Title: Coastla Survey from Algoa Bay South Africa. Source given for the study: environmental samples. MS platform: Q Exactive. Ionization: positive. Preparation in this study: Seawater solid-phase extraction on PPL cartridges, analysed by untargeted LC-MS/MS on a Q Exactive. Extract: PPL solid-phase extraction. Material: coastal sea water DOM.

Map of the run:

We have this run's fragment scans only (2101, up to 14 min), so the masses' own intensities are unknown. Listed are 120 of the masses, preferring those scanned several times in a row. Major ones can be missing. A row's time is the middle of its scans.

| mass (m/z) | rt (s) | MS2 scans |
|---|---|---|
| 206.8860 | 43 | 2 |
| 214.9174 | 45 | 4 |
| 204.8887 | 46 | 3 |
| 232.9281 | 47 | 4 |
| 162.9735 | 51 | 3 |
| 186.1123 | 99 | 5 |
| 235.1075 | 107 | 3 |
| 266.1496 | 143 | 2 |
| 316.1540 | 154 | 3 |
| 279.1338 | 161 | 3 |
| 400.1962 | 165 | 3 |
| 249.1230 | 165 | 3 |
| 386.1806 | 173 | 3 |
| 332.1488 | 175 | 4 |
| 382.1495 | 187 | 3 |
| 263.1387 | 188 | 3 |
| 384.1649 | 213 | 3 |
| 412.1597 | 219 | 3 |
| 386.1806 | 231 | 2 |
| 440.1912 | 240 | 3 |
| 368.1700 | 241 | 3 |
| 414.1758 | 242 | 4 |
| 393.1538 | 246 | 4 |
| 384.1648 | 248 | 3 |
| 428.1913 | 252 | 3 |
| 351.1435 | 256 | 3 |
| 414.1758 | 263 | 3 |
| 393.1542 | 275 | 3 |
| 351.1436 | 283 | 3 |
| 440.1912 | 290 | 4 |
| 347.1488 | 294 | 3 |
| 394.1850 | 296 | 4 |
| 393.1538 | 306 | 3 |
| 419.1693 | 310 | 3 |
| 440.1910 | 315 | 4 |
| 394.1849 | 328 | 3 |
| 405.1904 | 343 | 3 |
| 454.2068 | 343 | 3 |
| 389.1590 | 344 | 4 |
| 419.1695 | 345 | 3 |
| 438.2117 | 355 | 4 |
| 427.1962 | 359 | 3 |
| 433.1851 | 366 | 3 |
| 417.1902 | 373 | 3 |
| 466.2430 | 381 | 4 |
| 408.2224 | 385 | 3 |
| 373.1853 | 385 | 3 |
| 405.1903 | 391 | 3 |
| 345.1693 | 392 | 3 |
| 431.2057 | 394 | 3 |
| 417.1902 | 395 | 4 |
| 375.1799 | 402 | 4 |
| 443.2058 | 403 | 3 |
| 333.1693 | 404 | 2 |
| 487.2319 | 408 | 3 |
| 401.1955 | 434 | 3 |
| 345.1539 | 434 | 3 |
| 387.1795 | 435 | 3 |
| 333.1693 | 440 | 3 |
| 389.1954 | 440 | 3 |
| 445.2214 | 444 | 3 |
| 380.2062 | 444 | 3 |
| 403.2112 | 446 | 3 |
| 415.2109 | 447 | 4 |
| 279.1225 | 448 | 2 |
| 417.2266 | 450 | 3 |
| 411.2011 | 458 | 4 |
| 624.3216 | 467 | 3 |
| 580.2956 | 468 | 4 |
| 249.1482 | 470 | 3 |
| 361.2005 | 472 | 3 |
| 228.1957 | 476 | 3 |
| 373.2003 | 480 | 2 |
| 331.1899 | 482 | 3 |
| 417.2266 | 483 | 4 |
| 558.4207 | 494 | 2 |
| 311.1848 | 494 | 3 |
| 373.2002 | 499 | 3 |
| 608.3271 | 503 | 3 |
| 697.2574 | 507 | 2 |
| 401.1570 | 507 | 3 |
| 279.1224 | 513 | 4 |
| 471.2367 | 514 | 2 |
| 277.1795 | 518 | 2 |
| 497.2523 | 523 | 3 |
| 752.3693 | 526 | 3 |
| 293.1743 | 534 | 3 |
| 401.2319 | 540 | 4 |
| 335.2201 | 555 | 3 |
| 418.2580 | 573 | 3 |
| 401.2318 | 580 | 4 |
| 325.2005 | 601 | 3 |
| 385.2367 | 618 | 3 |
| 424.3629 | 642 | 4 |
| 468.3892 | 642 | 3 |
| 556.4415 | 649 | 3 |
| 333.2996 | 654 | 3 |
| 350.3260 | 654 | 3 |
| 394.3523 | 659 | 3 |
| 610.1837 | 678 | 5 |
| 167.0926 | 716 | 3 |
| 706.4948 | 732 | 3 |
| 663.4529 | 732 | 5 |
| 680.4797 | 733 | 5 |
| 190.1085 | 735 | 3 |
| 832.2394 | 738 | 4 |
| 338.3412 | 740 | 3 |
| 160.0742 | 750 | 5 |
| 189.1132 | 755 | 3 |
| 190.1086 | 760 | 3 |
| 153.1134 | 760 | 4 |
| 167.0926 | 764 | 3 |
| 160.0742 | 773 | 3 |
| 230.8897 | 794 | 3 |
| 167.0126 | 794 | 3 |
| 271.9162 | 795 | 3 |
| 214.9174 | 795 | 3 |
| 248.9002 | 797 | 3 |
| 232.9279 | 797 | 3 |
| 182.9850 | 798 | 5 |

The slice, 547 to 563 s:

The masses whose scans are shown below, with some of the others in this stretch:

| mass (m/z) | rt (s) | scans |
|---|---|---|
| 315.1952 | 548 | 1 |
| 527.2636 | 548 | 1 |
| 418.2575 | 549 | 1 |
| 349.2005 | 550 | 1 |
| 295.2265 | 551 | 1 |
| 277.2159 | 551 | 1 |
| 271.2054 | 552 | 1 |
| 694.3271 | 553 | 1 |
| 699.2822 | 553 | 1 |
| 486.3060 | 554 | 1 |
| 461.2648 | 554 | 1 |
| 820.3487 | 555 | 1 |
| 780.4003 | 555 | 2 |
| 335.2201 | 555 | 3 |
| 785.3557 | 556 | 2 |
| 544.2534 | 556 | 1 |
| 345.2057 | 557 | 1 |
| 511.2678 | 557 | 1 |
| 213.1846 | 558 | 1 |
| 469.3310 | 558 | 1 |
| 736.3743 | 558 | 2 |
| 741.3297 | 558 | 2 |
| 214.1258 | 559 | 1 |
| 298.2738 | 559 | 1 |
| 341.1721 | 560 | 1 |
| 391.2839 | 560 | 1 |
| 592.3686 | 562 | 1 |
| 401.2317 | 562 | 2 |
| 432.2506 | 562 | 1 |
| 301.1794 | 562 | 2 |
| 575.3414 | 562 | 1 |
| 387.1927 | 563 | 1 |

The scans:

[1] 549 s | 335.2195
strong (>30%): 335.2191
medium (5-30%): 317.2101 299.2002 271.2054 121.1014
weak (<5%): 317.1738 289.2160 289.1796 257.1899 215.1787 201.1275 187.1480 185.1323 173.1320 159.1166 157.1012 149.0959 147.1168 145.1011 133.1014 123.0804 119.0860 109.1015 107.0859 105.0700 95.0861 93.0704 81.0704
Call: Likely formula C18H32O4 ([M+Na]+, ion C18H32NaO4+). Another ion of the same compound would help confirm this. Confidence 0.84.
Assigned peaks: 81.0704 C6H9+; 93.0704 C7H9+; 95.0861 C7H11+; 105.0700 C8H9+; 107.0859 C8H11+; 109.1015 C8H13+; 119.0860 C9H11+; 121.1014 C9H13+; 123.0804 C8H11O+; 133.1014 C10H13+; 145.1011 C11H13+; 147.1168 C11H15+; 149.0959 C10H13O+; 157.1012 C12H13+; 159.1166 C12H15+; 173.1320 C13H17+; 257.1899 C18H25O+; 317.2101 C18H30NaO3+ loss of H2O; 335.2191 C18H32NaO4+ (precursor)

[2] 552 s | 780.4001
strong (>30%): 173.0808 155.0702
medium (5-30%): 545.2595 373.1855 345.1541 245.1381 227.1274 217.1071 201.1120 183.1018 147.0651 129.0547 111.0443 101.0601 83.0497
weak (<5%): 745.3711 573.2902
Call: Likely formula C36H58O17 ([M+NH4]+, ion C36H62NO17+). Confidence 0.81.
Assigned peaks: 83.0497 C5H7O+; 101.0601 C5H9O2+; 111.0443 C6H7O2+; 129.0547 C6H9O3+; 147.0651 C6H11O4+; 155.0702 C8H11O3+; 173.0808 C8H13O4+; 183.1018 C10H15O3+; 201.1120 C10H17O4+; 217.1071 C10H17O5+; 227.1274 C12H19O4+; 245.1381 C12H21O5+; 345.1541 C16H25O8+; 373.1855 C18H29O8+; 545.2595 C26H41O12+

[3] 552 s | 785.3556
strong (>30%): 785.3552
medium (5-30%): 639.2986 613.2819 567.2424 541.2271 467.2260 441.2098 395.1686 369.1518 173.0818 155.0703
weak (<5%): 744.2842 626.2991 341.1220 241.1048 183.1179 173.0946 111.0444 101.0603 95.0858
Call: Elutes with scan 2, and the two masses fit one molecule, C36H58O17, as [M+NH4]+ there and [M+Na]+ here. The ion is then C36H58NaO17+.
Assigned peaks: 95.0858 C7H11+; 101.0603 C5H9O2+; 111.0444 C6H7O2+; 155.0703 C8H11O3+; 173.0818 C8H13O4+; 173.0946 C10H14NaO+; 183.1179 C14H15+; 241.1048 C10H18NaO5+; 341.1220 C14H22NaO8+; 369.1518 C16H26NaO8+; 395.1686 C18H28NaO8+; 441.2098 C20H34NaO9+; 467.2260 C22H36NaO9+; 541.2271 C24H38NaO12+; 567.2424 C26H40NaO12+; 639.2986 C30H48NaO13+; 785.3552 C36H58NaO17+ (precursor)

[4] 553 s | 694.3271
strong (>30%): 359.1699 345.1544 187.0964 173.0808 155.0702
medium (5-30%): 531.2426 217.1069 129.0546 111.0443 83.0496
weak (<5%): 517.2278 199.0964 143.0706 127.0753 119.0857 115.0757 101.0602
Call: Candidate ion formulas, none certain: C31H52NO16+ 0.85. Top candidate: [M+NH4]+ of C31H48O16. Assuming C31H52NO16+: assigned ions: 517.2278 C24H37O12+, 359.1699 C17H27O8+, 345.1544 C16H25O8+, 217.1069 C10H17O5+, 187.0964 C9H15O4+, 173.0808 C8H13O4+, 155.0702 C8H11O3+, 129.0546 C6H9O3+, 111.0443 C6H7O2+, 83.0496 C5H7O+.

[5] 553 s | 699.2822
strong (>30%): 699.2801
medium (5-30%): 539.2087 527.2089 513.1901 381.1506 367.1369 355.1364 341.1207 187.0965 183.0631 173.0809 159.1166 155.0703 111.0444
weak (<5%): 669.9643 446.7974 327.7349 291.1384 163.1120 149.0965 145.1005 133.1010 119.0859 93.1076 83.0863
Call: Low-mass fragments fit 173.0809 C8H13O4+, 163.1120 C11H15O+, 155.0703 C8H11O3+, 149.0965 C10H13O+, 133.1010 C10H13+, 119.0859 C9H11+, 111.0444 C6H7O2+.

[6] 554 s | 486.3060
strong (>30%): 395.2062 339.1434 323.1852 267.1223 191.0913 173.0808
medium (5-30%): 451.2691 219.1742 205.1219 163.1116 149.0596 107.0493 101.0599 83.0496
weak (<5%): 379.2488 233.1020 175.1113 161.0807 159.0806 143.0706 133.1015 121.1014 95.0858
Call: Likely formula C25H40O8 ([M+NH4]+, ion C25H44NO8+). Confidence 0.78.
Assigned peaks: 83.0496 C5H7O+; 101.0599 C5H9O2+; 107.0493 C7H7O+; 149.0596 C9H9O2+; 163.1116 C11H15O+; 173.0808 C8H13O4+; 191.0913 C8H15O5+; 205.1219 C13H17O2+; 219.1742 C15H23O+; 267.1223 C14H19O5+; 323.1852 C18H27O5+; 451.2691 C25H39O7+ loss of H2O + NH3

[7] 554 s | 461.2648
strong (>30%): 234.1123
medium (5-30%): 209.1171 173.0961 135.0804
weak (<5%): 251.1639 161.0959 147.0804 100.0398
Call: Likely formula C25H33NO6 ([M+NH4]+, ion C25H37N2O6+). Confidence 0.93. Class: Benzene and substituted derivatives.
Assigned peaks: 135.0804 C9H11O+; 161.0959 C11H13O+; 173.0961 C12H13O+; 209.1171 C12H17O3+; 234.1123 C13H16NO3+
Structure candidates for C25H33NO6 [M+NH4]+, most likely first: CC(C)OCC(O)COc1ccc(C(C)(C)c2ccc(OCC3CNC(=O)O3)cc2)cc1 (in silico) 20%; none of these 80%

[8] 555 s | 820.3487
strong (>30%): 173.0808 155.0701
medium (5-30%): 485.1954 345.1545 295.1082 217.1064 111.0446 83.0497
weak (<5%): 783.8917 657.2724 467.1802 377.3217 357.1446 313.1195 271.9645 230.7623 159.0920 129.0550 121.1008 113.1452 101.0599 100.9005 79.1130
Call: Low-mass fragments fit 155.0701 C8H11O3+, 111.0446 C6H7O2+, 83.0497 C5H7O+.

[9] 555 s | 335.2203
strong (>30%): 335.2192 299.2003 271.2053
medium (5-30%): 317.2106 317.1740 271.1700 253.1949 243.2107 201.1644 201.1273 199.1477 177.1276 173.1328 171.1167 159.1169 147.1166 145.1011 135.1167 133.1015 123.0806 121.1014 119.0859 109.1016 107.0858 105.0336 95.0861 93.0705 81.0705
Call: Losses from the precursor: H2O to 317.2106, 2 H2O to 299.2003, CH2O2 + H2O to 271.2053. Low-mass fragments fit 173.1328 C13H17+, 171.1167 C13H15+, 159.1169 C12H15+, 145.1011 C11H13+, 135.1167 C10H15+, 133.1015 C10H13+, 123.0806 C8H11O+, 121.1014 C9H13+, 119.0859 C9H11+, 109.1016 C8H13+, 107.0858 C8H11+, 95.0861 C7H11+, 93.0705 C7H9+, 81.0705 C6H9+.

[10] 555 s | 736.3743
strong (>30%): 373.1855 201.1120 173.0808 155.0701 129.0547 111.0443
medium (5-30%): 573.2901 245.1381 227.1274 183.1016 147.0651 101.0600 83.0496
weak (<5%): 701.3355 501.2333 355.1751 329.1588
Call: Likely formula C34H54O16 ([M+NH4]+, ion C34H58NO16+). Confidence 0.90. Class: Carboxylic acids and derivatives.
Assigned peaks: 83.0496 C5H7O+; 101.0600 C5H9O2+; 111.0443 C6H7O2+; 129.0547 C6H9O3+; 147.0651 C6H11O4+; 155.0701 C8H11O3+; 173.0808 C8H13O4+; 183.1016 C10H15O3+; 201.1120 C10H17O4+; 227.1274 C12H19O4+; 245.1381 C12H21O5+; 373.1855 C18H29O8+; 573.2901 C28H45O12+

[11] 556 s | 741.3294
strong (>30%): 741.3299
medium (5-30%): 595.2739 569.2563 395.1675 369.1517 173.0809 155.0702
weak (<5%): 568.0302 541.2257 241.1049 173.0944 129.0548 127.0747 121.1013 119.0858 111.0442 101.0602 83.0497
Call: Appears at about the same time as scan 10, and together they fit one molecule, C34H54O16, as [M+NH4]+ there and [M+Na]+ here. That would make the ion C34H54NaO16+.
Assigned peaks: 101.0602 C5H9O2+; 111.0442 C6H7O2+; 129.0548 C6H9O3+; 155.0702 C8H11O3+; 173.0809 C8H13O4+; 241.1049 C10H18NaO5+; 369.1517 C16H26NaO8+; 395.1675 C18H28NaO8+; 541.2257 C24H38NaO12+; 569.2563 C26H42NaO12+; 595.2739 C28H44NaO12+; 741.3299 C34H54NaO16+ (precursor)

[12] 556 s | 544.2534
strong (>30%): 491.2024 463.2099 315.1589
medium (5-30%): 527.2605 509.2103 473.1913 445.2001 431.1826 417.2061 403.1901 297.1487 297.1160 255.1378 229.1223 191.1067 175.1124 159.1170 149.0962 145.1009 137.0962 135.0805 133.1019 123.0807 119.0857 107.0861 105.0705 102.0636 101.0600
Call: Low-mass fragments fit 159.1170 C12H15+, 149.0962 C10H13O+, 137.0962 C9H13O+, 135.0805 C9H11O+, 133.1019 C10H13+, 123.0807 C8H11O+, 119.0857 C9H11+, 107.0861 C8H11+, 105.0705 C8H9+, 101.0600 C5H9O2+.

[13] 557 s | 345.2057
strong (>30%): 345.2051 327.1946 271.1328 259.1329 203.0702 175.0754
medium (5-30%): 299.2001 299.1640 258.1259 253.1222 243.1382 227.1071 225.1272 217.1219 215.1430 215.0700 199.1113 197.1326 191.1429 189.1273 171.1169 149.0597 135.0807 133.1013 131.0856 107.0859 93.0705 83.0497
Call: Composition C21H29O4+; not identified further. Confidence 1.00.
Assigned peaks: 83.0497 C5H7O+; 93.0705 C7H9+; 107.0859 C8H11+; 131.0856 C10H11+; 133.1013 C10H13+; 135.0807 C9H11O+; 149.0597 C9H9O2+; 171.1169 C13H15+; 175.0754 C11H11O2+; 189.1273 C13H17O+; 191.1429 C13H19O+; 197.1326 C15H17+; 199.1113 C14H15O+; 203.0702 C12H11O3+; 215.0700 C13H11O3+; 215.1430 C15H19O+; 217.1219 C14H17O2+; 225.1272 C16H17O+; 227.1071 C15H15O2+; 243.1382 C16H19O2+; 259.1329 C16H19O3+ loss of C5H10O; 271.1328 C17H19O3+ loss of C4H10O; 299.1640 C19H23O3+ loss of C2H6O; 299.2001 C20H27O2+ loss of CH2O2; 345.2051 C21H29O4+ (precursor)

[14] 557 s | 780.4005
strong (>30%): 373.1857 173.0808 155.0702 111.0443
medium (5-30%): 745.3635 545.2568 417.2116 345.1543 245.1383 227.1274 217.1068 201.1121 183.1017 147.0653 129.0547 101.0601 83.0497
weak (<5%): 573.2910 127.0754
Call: Likely formula C36H58O17 ([M+NH4]+, ion C36H62NO17+). Confidence 0.81.
Assigned peaks: 83.0497 C5H7O+; 101.0601 C5H9O2+; 111.0443 C6H7O2+; 129.0547 C6H9O3+; 147.0653 C6H11O4+; 155.0702 C8H11O3+; 173.0808 C8H13O4+; 183.1017 C10H15O3+; 201.1121 C10H17O4+; 217.1068 C10H17O5+; 227.1274 C12H19O4+; 245.1383 C12H21O5+; 345.1543 C16H25O8+; 373.1857 C18H29O8+; 417.2116 C20H33O9+; 745.3635 C36H57O16+ loss of H2O + NH3

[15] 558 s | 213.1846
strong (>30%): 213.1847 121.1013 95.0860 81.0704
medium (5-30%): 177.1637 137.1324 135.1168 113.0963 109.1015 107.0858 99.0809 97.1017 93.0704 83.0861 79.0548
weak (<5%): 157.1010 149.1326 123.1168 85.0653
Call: Likely formula C13H24O2 ([M+H]+, ion C13H25O2+). Confidence 0.89.
Assigned peaks: 79.0548 C6H7+; 81.0704 C6H9+; 83.0861 C6H11+; 85.0653 C5H9O+; 93.0704 C7H9+; 95.0860 C7H11+; 97.1017 C7H13+; 99.0809 C6H11O+; 107.0858 C8H11+; 109.1015 C8H13+; 113.0963 C7H13O+; 135.1168 C10H15+; 137.1324 C10H17+ loss of C3H8O2; 177.1637 C13H21+ loss of 2 H2O; 213.1847 C13H25O2+ (precursor)

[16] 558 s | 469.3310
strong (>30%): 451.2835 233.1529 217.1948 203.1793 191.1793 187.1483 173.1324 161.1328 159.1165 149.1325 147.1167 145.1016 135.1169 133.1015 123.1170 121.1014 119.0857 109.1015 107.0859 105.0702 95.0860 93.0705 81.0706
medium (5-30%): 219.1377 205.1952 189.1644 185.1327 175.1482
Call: Likely formula C30H44O4 ([M+H]+, ion C30H45O4+). Confidence 0.78. Class: Prenol lipids.
Assigned peaks: 81.0706 C6H9+; 93.0705 C7H9+; 95.0860 C7H11+; 105.0702 C8H9+; 107.0859 C8H11+; 109.1015 C8H13+; 119.0857 C9H11+; 121.1014 C9H13+; 123.1170 C9H15+; 133.1015 C10H13+; 135.1169 C10H15+; 145.1016 C11H13+; 147.1167 C11H15+; 149.1325 C11H17+; 159.1165 C12H15+; 161.1328 C12H17+; 173.1324 C13H17+; 175.1482 C13H19+; 185.1327 C14H17+; 187.1483 C14H19+; 189.1644 C14H21+; 191.1793 C14H23+; 203.1793 C15H23+; 205.1952 C15H25+; 217.1948 C16H25+; 219.1377 C14H19O2+
Structure candidates for C30H44O4 [M+H]+, most likely first: CC1(C(=O)O)CCC2(C)CCC3(C)C(=C2C1)CC(=O)C1C2(C)CCC(=O)C(C)(C)C2CCC13C 8%; CC1(C)CCC23CCC4(C)C(CCC5C6(C)CC(=O)C(=O)C(C)(C)C6CCC54C)C2C1OC3=O 3%; none of these 89%

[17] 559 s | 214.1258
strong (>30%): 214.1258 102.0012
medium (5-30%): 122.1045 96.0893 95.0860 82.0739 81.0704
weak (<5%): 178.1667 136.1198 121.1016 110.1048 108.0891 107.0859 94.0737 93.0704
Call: Likely Octhilinone, CCCCCCCCn1sccc1=O (C11H19NOS, [M+H]+). Confidence 0.90.
Assigned peaks: 81.0704 C6H9+; 95.0860 C7H11+; 102.0012 C3H4NOS+; 214.1258 C11H20NOS+ (precursor)
Structure candidates for C11H19NOS [M+H]+, most likely first: Octhilinone, CCCCCCCCn1sccc1=O 90%; none of these 10%

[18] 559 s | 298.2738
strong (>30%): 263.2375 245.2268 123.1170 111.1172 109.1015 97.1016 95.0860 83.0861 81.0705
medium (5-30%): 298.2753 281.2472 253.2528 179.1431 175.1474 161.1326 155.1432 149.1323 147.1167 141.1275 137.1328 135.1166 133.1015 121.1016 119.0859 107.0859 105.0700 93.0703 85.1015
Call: Composition C18H36NO2+; not identified further. Confidence 1.00. Class: Fatty Acyls.
Assigned peaks: 81.0705 C6H9+; 83.0861 C6H11+; 85.1015 C6H13+; 93.0703 C7H9+; 95.0860 C7H11+; 97.1016 C7H13+; 105.0700 C8H9+; 107.0859 C8H11+; 109.1015 C8H13+; 111.1172 C8H15+; 119.0859 C9H11+; 121.1016 C9H13+; 123.1170 C9H15+; 133.1015 C10H13+; 135.1166 C10H15+; 137.1328 C10H17+; 141.1275 C9H17O+; 147.1167 C11H15+; 149.1323 C11H17+; 155.1432 C10H19O+; 161.1326 C12H17+; 245.2268 C18H29+ loss of 2 H2O + NH3; 253.2528 C17H33O+ loss of CH3NO; 263.2375 C18H31O+ loss of H2O + NH3; 281.2472 C18H33O2+ loss of NH3; 298.2753 C18H36NO2+ (precursor)

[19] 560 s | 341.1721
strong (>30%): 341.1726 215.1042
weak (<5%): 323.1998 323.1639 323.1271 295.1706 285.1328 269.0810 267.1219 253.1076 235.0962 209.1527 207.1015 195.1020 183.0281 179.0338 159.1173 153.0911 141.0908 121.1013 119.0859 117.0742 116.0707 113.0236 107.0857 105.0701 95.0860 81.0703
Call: Likely formula C19H26O4 ([M+Na]+, ion C19H26NaO4+). Confidence 0.86.
Assigned peaks: 95.0860 C7H11+; 105.0701 C8H9+; 107.0857 C8H11+; 113.0236 C5H5O3+; 119.0859 C9H11+; 121.1013 C9H13+; 141.0908 C8H13O2+; 153.0911 C9H13O2+; 159.1173 C12H15+; 195.1020 C11H15O3+; 207.1015 C12H15O3+; 215.1042 C12H16NaO2+; 235.0962 C13H15O4+; 341.1726 C19H26NaO4+ (precursor)

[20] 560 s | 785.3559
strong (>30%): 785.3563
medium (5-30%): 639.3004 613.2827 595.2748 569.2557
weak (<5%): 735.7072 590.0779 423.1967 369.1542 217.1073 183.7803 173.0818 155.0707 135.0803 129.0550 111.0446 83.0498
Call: Appears at about the same time as scan 2, and the two masses fit one molecule, C36H58O17, as [M+NH4]+ there and [M+Na]+ here. The ion is then C36H58NaO17+.
Assigned peaks: 83.0498 C5H7O+; 111.0446 C6H7O2+; 129.0550 C6H9O3+; 135.0803 C9H11O+; 155.0707 C8H11O3+; 173.0818 C8H13O4+; 217.1073 C10H17O5+; 369.1542 C18H25O8+; 423.1967 C29H27O3+; 613.2827 C28H46NaO13+; 639.3004 C30H48NaO13+; 785.3563 C36H58NaO17+ (precursor)

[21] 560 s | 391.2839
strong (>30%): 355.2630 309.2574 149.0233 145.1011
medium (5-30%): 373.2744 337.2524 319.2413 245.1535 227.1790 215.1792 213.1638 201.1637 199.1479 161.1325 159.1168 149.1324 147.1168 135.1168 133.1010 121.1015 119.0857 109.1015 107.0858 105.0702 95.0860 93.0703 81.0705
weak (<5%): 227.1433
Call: Putatively 12-Ketolithocholic acid (C24H38O4, [M+H]+): CC12C(=O)CC3C(CCC4CC(O)CCC43C)C1CCC2C(C)CCC(=O)O. Belongs to Lipids and lipid-like molecules > Steroids and steroid derivatives.
Assigned peaks: 81.0705 C6H9+; 93.0703 C7H9+; 95.0860 C7H11+; 105.0702 C8H9+; 107.0858 C8H11+; 109.1015 C8H13+; 119.0857 C9H11+; 121.1015 C9H13+; 133.1010 C10H13+; 135.1168 C10H15+; 145.1011 C11H13+; 147.1168 C11H15+; 149.1324 C11H17+; 159.1168 C12H15+; 161.1325 C12H17+; 199.1479 C15H19+; 201.1637 C15H21+; 213.1638 C16H21+; 215.1792 C16H23+; 227.1790 C17H23+; 245.1535 C16H21O2+; 309.2574 C23H33+; 337.2524 C24H33O+ loss of 3 H2O; 355.2630 C24H35O2+ loss of 2 H2O; 373.2744 C24H37O3+ loss of H2O

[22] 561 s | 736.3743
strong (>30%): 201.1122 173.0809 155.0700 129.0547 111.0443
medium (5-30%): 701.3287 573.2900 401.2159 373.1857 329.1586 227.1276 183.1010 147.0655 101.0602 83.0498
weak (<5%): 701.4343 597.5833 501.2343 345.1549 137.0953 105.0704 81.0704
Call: Likely formula C34H54O16 ([M+NH4]+, ion C34H58NO16+). Confidence 0.90. Class: Carboxylic acids and derivatives.
Assigned peaks: 83.0498 C5H7O+; 101.0602 C5H9O2+; 111.0443 C6H7O2+; 129.0547 C6H9O3+; 147.0655 C6H11O4+; 155.0700 C8H11O3+; 173.0809 C8H13O4+; 183.1010 C10H15O3+; 201.1122 C10H17O4+; 227.1276 C12H19O4+; 345.1549 C16H25O8+; 373.1857 C18H29O8+; 573.2900 C28H45O12+

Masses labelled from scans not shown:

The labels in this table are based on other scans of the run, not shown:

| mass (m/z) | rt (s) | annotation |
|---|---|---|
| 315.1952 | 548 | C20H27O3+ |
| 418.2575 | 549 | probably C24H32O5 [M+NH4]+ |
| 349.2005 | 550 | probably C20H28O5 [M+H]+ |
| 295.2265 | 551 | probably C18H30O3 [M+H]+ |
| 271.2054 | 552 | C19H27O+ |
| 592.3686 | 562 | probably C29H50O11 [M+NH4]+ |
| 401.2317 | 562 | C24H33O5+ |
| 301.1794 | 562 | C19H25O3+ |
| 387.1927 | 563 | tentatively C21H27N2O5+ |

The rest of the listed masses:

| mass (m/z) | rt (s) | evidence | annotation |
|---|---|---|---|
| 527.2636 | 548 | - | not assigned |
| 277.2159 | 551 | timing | probably [M+H-H2O]+ of the molecule that gives 295.2265 (C18H30O3) |
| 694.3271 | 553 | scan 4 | not assigned |
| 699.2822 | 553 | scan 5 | not assigned |
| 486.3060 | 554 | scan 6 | probably C25H40O8 [M+NH4]+ |
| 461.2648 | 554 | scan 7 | probably C25H33NO6 [M+NH4]+ |
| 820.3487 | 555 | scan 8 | not assigned |
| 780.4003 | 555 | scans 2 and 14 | probably C36H58O17 [M+NH4]+ |
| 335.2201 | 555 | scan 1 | probably C18H32O4 [M+Na]+ |
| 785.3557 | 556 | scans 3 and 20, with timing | probably [M+Na]+ of the molecule that gives 780.4003 (C36H58O17) |
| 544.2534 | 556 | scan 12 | not assigned |
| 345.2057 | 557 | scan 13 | C21H29O4+ |
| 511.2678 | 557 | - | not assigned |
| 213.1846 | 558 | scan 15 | probably C13H24O2 [M+H]+ |
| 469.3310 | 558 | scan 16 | probably C30H44O4 [M+H]+ |
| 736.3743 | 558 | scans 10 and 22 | probably C34H54O16 [M+NH4]+ |
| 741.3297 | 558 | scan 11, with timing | probably [M+Na]+ of the molecule that gives 736.3743 (C34H54O16) |
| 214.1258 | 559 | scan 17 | likely Octhilinone, C11H19NOS [M+H]+, usually a lab contaminant |
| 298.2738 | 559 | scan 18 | C18H36NO2+ |
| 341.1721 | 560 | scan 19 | probably C19H26O4 [M+Na]+ |
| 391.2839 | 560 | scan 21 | putatively 12-Ketolithocholic acid, C24H38O4 [M+H]+ |
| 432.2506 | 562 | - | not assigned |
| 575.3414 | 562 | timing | probably [M+H]+ of the molecule that gives 592.3686 (C29H50O11) |

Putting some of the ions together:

- At 551 s, 2 masses probably come from one molecule, C18H30O3: 295.2265 [M+H]+ and 277.2159 [M+H-H2O]+.
- At 555 s, 2 masses probably come from one molecule, C36H58O17: 780.4003 [M+NH4]+ and 785.3557 [M+Na]+.
- At 558 s, 2 masses probably come from one molecule, C34H54O16: 736.3743 [M+NH4]+ and 741.3297 [M+Na]+.
- At 562 s, 2 masses probably come from one molecule, C29H50O11: 592.3686 [M+NH4]+ and 575.3414 [M+H]+.